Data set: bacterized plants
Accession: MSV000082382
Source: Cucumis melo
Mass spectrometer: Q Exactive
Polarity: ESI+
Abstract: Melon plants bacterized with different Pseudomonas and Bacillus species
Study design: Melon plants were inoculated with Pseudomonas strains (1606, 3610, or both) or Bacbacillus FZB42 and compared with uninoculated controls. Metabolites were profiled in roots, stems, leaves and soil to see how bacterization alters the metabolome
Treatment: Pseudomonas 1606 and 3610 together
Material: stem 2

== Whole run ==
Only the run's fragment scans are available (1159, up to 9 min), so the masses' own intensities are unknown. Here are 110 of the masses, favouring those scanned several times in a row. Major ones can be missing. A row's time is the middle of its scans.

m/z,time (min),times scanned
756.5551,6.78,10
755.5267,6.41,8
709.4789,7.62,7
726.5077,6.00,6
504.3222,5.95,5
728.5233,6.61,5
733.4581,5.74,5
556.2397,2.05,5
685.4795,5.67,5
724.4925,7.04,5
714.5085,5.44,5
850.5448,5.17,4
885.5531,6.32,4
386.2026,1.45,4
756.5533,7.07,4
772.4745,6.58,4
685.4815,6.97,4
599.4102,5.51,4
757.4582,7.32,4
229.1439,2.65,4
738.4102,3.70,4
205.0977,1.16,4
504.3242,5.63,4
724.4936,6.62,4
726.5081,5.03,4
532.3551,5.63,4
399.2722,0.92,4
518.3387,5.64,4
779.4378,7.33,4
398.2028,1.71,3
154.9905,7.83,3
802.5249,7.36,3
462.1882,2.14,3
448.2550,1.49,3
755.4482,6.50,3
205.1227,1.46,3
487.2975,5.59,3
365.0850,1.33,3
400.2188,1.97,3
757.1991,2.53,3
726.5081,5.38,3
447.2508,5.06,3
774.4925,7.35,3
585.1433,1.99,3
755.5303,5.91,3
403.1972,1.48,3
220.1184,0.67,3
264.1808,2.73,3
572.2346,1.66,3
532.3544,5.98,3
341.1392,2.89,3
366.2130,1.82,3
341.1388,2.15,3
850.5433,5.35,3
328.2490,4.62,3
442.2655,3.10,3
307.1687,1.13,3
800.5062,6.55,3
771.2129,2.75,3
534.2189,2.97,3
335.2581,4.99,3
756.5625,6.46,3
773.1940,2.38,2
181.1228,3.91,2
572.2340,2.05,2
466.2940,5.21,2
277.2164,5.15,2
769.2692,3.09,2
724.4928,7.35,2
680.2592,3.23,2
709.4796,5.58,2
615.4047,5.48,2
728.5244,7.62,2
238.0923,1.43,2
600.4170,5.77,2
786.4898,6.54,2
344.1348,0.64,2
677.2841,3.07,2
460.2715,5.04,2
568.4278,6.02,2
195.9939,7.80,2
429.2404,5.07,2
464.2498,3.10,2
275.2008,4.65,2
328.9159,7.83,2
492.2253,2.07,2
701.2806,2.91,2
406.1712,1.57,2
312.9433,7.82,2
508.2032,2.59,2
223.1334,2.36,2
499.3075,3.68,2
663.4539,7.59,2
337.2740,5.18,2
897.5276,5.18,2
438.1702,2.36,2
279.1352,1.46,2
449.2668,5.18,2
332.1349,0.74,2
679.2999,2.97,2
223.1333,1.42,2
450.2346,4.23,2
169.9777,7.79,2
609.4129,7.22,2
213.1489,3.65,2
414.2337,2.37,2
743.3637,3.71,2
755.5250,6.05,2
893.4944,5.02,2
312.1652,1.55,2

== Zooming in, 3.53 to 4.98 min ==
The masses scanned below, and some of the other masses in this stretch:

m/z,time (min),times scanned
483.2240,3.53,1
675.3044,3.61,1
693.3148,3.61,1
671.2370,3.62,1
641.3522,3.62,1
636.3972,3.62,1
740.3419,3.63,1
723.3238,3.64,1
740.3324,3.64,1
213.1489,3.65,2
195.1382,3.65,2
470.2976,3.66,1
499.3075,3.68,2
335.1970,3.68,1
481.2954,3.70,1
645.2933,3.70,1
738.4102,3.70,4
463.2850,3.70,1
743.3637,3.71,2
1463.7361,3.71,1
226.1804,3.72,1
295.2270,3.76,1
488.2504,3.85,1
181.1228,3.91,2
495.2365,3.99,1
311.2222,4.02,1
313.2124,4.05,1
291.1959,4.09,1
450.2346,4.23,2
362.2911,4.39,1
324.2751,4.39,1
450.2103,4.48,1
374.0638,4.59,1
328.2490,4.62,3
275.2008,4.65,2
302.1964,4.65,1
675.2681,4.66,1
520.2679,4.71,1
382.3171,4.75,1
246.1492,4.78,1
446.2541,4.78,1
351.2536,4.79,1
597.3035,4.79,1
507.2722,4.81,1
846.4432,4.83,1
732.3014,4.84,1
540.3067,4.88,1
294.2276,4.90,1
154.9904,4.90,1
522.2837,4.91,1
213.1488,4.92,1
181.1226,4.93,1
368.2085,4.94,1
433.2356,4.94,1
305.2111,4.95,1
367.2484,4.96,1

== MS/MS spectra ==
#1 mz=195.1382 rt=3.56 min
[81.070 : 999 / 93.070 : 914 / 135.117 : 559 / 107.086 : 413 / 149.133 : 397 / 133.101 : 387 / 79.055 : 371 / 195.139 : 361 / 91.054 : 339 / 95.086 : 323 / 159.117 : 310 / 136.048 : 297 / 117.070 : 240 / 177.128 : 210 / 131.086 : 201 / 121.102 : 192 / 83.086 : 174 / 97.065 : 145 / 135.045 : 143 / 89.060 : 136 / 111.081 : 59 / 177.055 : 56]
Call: Fragments: 135.117 C10H15+, 93.070 C7H9+, 81.070 C6H9+. The ion is C12H19O2+.

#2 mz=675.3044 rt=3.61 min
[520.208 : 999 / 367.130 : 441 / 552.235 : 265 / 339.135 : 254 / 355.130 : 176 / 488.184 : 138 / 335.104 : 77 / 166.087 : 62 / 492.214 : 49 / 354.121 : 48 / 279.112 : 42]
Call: Assigned ions: 552.235 C29H34N3O8+, 520.208 C28H30N3O7+, 367.130 C20H19N2O5+, 355.130 C19H19N2O5+, 339.135 C19H19N2O4+, 335.104 C19H15N2O4+. Likely formula C36H42N4O9 ([M+H]+, ion C36H43N4O9+). Likely class: Tetrapyrroles and derivatives.

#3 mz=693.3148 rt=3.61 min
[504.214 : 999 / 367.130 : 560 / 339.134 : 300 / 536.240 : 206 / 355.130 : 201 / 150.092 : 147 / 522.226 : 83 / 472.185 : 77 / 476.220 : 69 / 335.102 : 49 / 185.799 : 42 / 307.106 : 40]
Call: Peaks explained: 536.240 C29H34N3O7+, 504.214 C28H30N3O6+, 367.130 C20H19N2O5+, 355.130 C19H19N2O5+, 339.134 C19H19N2O4+, 150.092 C9H12NO+. Tentative composition C36H45N4O10+.
Structure candidates for C36H44N4O10 [M+H]+, most likely first: COC(=O)CCc1c(C2c3[nH]c(Cc4[nH]c(C=O)c(C)c4CCO)c(C)c3C(=O)C2C(=O)OC)[nH]c(CC2NC(=O)C(C(O)CO)=C2C)c1C (in silico), p=0.07 | COC(=O)C1C(=O)c2c([nH]c(Cc3[nH]c(C=O)c(C)c3CCCO)c2C)C1c1[nH]c(CC2NC(=O)C(C(O)CO)=C2C)c(C)c1CCC(=O)O (in silico), p=0.03 | none of these, p=0.90

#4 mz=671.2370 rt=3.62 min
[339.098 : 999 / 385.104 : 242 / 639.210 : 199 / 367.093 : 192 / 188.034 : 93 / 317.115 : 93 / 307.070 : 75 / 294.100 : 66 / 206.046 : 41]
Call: Mass differences fit CH4O to 639.210. Fragment formulas: 639.210 C34H31N4O9+, 385.104 C19H17N2O7+, 367.093 C19H15N2O6+, 339.098 C18H15N2O5+. Tentative composition C35H35N4O10+.

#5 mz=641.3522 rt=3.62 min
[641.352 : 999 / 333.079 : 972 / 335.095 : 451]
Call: Assigned ions: 335.095 C11H20NaO10+, 333.079 C11H18NaO10+. Likely formula C31H54O12 ([M+Na]+, ion C31H54NaO12+). Likely class: Prenol lipids.

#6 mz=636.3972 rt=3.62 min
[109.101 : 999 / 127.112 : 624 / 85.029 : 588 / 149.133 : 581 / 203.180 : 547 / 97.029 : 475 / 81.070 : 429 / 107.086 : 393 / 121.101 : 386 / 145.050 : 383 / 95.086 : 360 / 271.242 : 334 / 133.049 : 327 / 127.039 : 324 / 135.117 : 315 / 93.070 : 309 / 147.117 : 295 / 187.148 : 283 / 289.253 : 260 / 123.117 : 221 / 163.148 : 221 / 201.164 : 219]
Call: Appears at about the same time as scan 5, and together they fit one molecule, C31H54O12, as [M+Na]+ there and [M+NH4]+ here. That would make the ion C31H58NO12+.

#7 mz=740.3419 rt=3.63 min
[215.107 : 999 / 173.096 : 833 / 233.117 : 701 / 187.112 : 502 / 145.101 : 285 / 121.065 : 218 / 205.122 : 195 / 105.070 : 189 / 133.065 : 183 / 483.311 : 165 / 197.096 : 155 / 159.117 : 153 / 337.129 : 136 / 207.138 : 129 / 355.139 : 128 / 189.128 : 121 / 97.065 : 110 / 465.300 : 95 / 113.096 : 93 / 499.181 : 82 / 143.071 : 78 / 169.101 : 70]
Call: Fragments with one fitting formula: 159.117 C12H15+, 145.101 C11H13+, 121.065 C8H9O+, 105.070 C8H9+, 97.065 C6H9O+. Tentative formulas, best first: C36H55NO13P+, score 0.13. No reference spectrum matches.

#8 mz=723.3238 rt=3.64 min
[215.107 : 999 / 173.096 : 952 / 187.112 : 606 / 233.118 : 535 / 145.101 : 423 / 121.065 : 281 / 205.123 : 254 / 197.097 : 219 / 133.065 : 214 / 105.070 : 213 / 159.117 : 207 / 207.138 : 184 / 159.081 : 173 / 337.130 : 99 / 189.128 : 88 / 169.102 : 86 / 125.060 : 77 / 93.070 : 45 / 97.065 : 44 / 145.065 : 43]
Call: Tentative formulas, best first: C36H51O15+, score 0.78. Top candidate: [M+H]+ of C36H50O15. Under C36H51O15+: fragment formulas: 233.118 C14H17O3+, 215.107 C14H15O2+, 187.112 C13H15O+, 173.096 C12H13O+, 145.101 C11H13+, 121.065 C8H9O+. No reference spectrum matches.

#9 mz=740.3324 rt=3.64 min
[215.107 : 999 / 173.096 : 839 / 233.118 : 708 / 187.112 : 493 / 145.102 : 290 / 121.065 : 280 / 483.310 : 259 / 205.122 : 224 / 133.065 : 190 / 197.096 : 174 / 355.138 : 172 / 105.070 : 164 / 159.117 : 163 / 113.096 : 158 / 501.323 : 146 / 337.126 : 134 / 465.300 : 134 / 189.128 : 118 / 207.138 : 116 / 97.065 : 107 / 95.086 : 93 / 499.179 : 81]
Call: Fragments with one fitting formula: 159.117 C12H15+, 145.102 C11H13+, 121.065 C8H9O+, 113.096 C7H13O+, 105.070 C8H9+. No formula scored well. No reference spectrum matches.

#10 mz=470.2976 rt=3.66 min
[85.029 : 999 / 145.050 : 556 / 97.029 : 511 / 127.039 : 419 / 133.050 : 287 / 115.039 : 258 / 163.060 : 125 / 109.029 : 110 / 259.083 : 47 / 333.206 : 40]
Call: Assigned product ions: 145.050 C6H9O4+, 127.039 C6H7O3+, 97.029 C5H5O2+, 85.029 C4H5O2+. Likely formula C21H40O10 ([M+NH4]+, ion C21H44NO10+). Likely class: Fatty Acyls.

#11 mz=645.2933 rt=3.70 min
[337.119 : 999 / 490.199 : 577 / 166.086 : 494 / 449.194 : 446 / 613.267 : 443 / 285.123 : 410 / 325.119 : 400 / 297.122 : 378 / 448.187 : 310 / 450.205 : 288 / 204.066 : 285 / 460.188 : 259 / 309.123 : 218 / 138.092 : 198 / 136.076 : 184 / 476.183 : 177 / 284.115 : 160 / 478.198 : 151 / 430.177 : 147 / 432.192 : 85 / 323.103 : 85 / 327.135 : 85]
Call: Fragments: 613.267 C34H37N4O7+, 490.199 C27H28N3O6+, 337.119 C19H17N2O4+, 166.086 C9H12NO2+. Likely formula C35H40N4O8 ([M+H]+, ion C35H41N4O8+). Likely class: Tetrapyrroles and derivatives.
Structure candidates for C35H40N4O8 [M+H]+, most likely first: C=CC1=C(C)C(Cc2[nH]c(C3c4[nH]c(Cc5[nH]c(C=O)c(C)c5CCO)c(C)c4C(=O)C3C(=O)OC)c(CCC(=O)O)c2C)NC1=O, p=0.48 | none of these, p=0.52

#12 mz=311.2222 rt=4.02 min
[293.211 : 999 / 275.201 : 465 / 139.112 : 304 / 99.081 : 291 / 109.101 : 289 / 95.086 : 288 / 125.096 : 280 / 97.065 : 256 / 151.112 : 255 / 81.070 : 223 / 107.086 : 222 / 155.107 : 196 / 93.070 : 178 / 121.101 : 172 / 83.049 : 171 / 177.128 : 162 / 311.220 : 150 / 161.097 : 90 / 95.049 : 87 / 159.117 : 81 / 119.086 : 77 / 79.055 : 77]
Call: Fragments: 293.211 C18H29O3+, 275.201 C18H27O2+, 139.112 C9H15O+. The ion is C18H31O4+.

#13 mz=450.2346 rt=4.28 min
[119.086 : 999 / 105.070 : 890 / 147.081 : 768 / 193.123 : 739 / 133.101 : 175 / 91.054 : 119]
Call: Fragments: 193.123 C12H17O2+, 147.081 C10H11O+, 133.101 C10H13+, 119.086 C9H11+, 105.070 C8H9+, 91.054 C7H7+. Likely formula C20H32O10 ([M+NH4]+, ion C20H36NO10+). Likely class: Carboxylic acids and derivatives.
Structure candidates for C20H32O10 [M+NH4]+, most likely first: 5,6,7,8-tetraacetyloxydodecanoic acid, CCCCC(OC(C)=O)C(OC(C)=O)C(OC(C)=O)C(CCCC(=O)O)OC(C)=O, p=0.08 | CC(=O)OCCC(CC(CC(CC(C)OC(C)=O)OC(C)=O)OC(C)=O)OC(C)=O (in silico), p=0.04 | none of these, p=0.88

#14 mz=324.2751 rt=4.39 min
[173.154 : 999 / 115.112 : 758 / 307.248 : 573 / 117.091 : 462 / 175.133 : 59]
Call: Assigned ions: 307.248 C16H35O5+, 173.154 C10H21O2+, 115.112 C7H15O+. Likely formula C16H34O5 ([M+NH4]+, ion C16H38NO5+). Likely class: Organooxygen compounds.
Structure candidates for C16H34O5 [M+NH4]+, most likely first: CCCCOCC(C)OCC(C)OCC(C)OCC(C)O, p=0.45 | 3-[3-[3-(3-butoxypropoxy)propoxy]propoxy]propan-1-ol, CCCCOCCCOCCCOCCCOCCCO, p=0.16 | 2-[2-[2-(2-butoxypropoxy)propoxy]propoxy]propan-1-ol, CCCCOC(C)COC(C)COC(C)COC(C)CO, p=0.04 | none of these, p=0.35

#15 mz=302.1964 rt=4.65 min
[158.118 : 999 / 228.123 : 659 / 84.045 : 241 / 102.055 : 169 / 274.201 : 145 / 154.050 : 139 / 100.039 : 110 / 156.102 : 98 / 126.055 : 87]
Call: Fragment formulas: 228.123 C11H18NO4+, 158.118 C8H16NO2+. Likely formula C15H27NO5 ([M+H]+, ion C15H28NO5+).

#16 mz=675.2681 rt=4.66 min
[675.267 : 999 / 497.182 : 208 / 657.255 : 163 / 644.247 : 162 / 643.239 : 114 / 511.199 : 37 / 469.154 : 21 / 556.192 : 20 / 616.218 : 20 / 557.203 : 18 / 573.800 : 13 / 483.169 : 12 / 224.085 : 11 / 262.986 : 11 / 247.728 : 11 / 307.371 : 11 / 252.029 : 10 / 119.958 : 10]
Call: Assigned ions: 657.255 C33H37ClF3N6O3+, 643.239 C32H35ClF3N6O3+, 556.192 C28H29ClF2N5O3+. Ion C33H39ClF3N6O4+; neutral C33H38ClF3N6O4, RDBE 16; structure open.

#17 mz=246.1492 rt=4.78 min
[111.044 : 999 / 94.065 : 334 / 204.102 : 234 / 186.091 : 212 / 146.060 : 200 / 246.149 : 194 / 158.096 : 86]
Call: Fragment formulas: 204.102 C12H14NO2+, 111.044 C6H7O2+, 94.065 C6H8N+. Likely formula C15H19NO2 ([M+H]+, ion C15H20NO2+).

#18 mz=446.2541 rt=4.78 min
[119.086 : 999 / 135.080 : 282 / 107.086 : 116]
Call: Assigned ions: 135.080 C9H11O+, 119.086 C9H11+, 107.086 C8H11+. The ion is C25H36NO6+.

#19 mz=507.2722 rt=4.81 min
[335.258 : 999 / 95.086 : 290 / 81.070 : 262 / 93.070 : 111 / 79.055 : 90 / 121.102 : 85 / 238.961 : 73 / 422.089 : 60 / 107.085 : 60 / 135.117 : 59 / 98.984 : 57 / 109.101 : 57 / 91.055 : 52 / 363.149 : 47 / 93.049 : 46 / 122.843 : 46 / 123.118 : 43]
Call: Fragment formulas: 335.258 C21H35O3+, 121.102 C9H13+, 95.086 C7H11+, 93.070 C7H9+, 81.070 C6H9+, 79.055 C6H7+. A weak lead: LPG 18:3, C24H43O9P, [M+H]+.

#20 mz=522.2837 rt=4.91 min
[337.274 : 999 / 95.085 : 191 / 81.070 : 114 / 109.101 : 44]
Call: Fragment formulas: 337.274 C21H37O3+, 95.085 C7H11+, 81.070 C6H9+. The ion is C24H45NO9P+. Likely class: Glycerophospholipids.

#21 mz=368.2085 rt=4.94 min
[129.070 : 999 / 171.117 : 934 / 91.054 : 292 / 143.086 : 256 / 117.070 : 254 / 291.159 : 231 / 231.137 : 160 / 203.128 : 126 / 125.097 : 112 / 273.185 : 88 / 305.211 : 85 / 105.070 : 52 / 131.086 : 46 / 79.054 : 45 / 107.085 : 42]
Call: Fragments: 171.117 C13H15+, 143.086 C11H11+, 129.070 C10H9+, 91.054 C7H7+. Likely formula C19H26O6 ([M+NH4]+, ion C19H30NO6+).

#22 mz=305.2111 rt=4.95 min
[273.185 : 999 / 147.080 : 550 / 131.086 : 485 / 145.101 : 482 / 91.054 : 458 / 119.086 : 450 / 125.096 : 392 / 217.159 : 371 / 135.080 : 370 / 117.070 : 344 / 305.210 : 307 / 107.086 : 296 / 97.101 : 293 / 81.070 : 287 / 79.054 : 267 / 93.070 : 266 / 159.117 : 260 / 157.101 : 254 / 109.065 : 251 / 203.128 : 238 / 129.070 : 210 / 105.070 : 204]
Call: Fragments: 273.185 C18H25O2+, 147.080 C10H11O+, 145.101 C11H13+, 131.086 C10H11+, 119.086 C9H11+, 91.054 C7H7+. The ion is C19H29O3+.

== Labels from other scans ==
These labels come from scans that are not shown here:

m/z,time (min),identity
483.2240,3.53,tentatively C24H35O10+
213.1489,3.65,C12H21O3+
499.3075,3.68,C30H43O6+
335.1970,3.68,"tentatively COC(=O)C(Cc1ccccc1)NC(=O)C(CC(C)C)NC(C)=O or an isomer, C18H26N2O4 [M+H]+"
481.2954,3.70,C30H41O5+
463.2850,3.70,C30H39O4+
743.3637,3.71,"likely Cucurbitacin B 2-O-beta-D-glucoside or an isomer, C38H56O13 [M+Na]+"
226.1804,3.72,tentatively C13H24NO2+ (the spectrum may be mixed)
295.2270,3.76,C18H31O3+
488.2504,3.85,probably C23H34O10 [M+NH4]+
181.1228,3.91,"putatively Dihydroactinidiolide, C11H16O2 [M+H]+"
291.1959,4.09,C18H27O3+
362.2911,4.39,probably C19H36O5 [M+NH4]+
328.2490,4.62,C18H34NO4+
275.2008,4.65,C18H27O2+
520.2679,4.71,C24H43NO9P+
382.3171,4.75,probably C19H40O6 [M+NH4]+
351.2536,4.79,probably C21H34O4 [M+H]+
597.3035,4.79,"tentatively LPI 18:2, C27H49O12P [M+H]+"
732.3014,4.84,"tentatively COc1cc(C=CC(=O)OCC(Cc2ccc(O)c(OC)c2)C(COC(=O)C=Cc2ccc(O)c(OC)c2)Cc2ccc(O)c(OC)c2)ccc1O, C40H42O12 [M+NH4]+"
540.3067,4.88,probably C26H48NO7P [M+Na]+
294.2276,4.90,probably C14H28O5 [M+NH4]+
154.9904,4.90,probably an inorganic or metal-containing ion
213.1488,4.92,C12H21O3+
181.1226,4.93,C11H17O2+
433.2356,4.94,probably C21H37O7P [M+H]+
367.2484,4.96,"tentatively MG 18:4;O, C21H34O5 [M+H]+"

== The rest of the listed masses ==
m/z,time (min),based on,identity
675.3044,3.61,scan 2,probably C36H42N4O9 [M+H]+
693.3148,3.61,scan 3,tentatively C36H45N4O10+
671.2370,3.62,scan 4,tentatively C35H35N4O10+
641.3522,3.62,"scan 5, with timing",probably [M+Na]+ of the molecule that gives 636.3972 (C31H54O12)
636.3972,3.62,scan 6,probably C31H54O12 [M+NH4]+
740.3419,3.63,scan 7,unlabelled
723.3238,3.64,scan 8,unlabelled
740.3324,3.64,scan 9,unlabelled
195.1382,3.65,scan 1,C12H19O2+
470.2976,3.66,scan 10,probably C21H40O10 [M+NH4]+
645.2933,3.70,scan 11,probably C35H40N4O8 [M+H]+
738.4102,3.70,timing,probably [M+NH4]+ of the molecule that gives 743.3637 (likely Cucurbitacin B 2-O-beta-D-glucoside or an isomer)
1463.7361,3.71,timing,probably [2M+Na]+ of the molecule that gives 743.3637 (likely Cucurbitacin B 2-O-beta-D-glucoside or an isomer)
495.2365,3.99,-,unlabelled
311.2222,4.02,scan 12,C18H31O4+
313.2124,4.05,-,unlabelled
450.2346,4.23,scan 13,probably C20H32O10 [M+NH4]+
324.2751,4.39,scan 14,probably C16H34O5 [M+NH4]+
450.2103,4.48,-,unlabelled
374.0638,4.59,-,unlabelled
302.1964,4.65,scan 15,probably C15H27NO5 [M+H]+
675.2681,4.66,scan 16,C33H39ClF3N6O4+
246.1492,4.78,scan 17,probably C15H19NO2 [M+H]+
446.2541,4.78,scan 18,C25H36NO6+
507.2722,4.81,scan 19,"tentatively LPG 18:3, C24H43O9P [M+H]+"
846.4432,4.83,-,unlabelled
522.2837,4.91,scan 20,C24H45NO9P+
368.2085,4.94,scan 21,probably C19H26O6 [M+NH4]+
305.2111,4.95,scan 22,C19H29O3+

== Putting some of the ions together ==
- At 3.62 min, 2 masses probably come from one molecule, C31H54O12: 636.3972 [M+NH4]+ and 641.3522 [M+Na]+.
- At 3.71 min, 3 masses probably come from one molecule, likely Cucurbitacin B 2-O-beta-D-glucoside or an isomer (C38H56O13): 743.3637 [M+Na]+, 738.4102 [M+NH4]+ and 1463.7361 [2M+Na]+.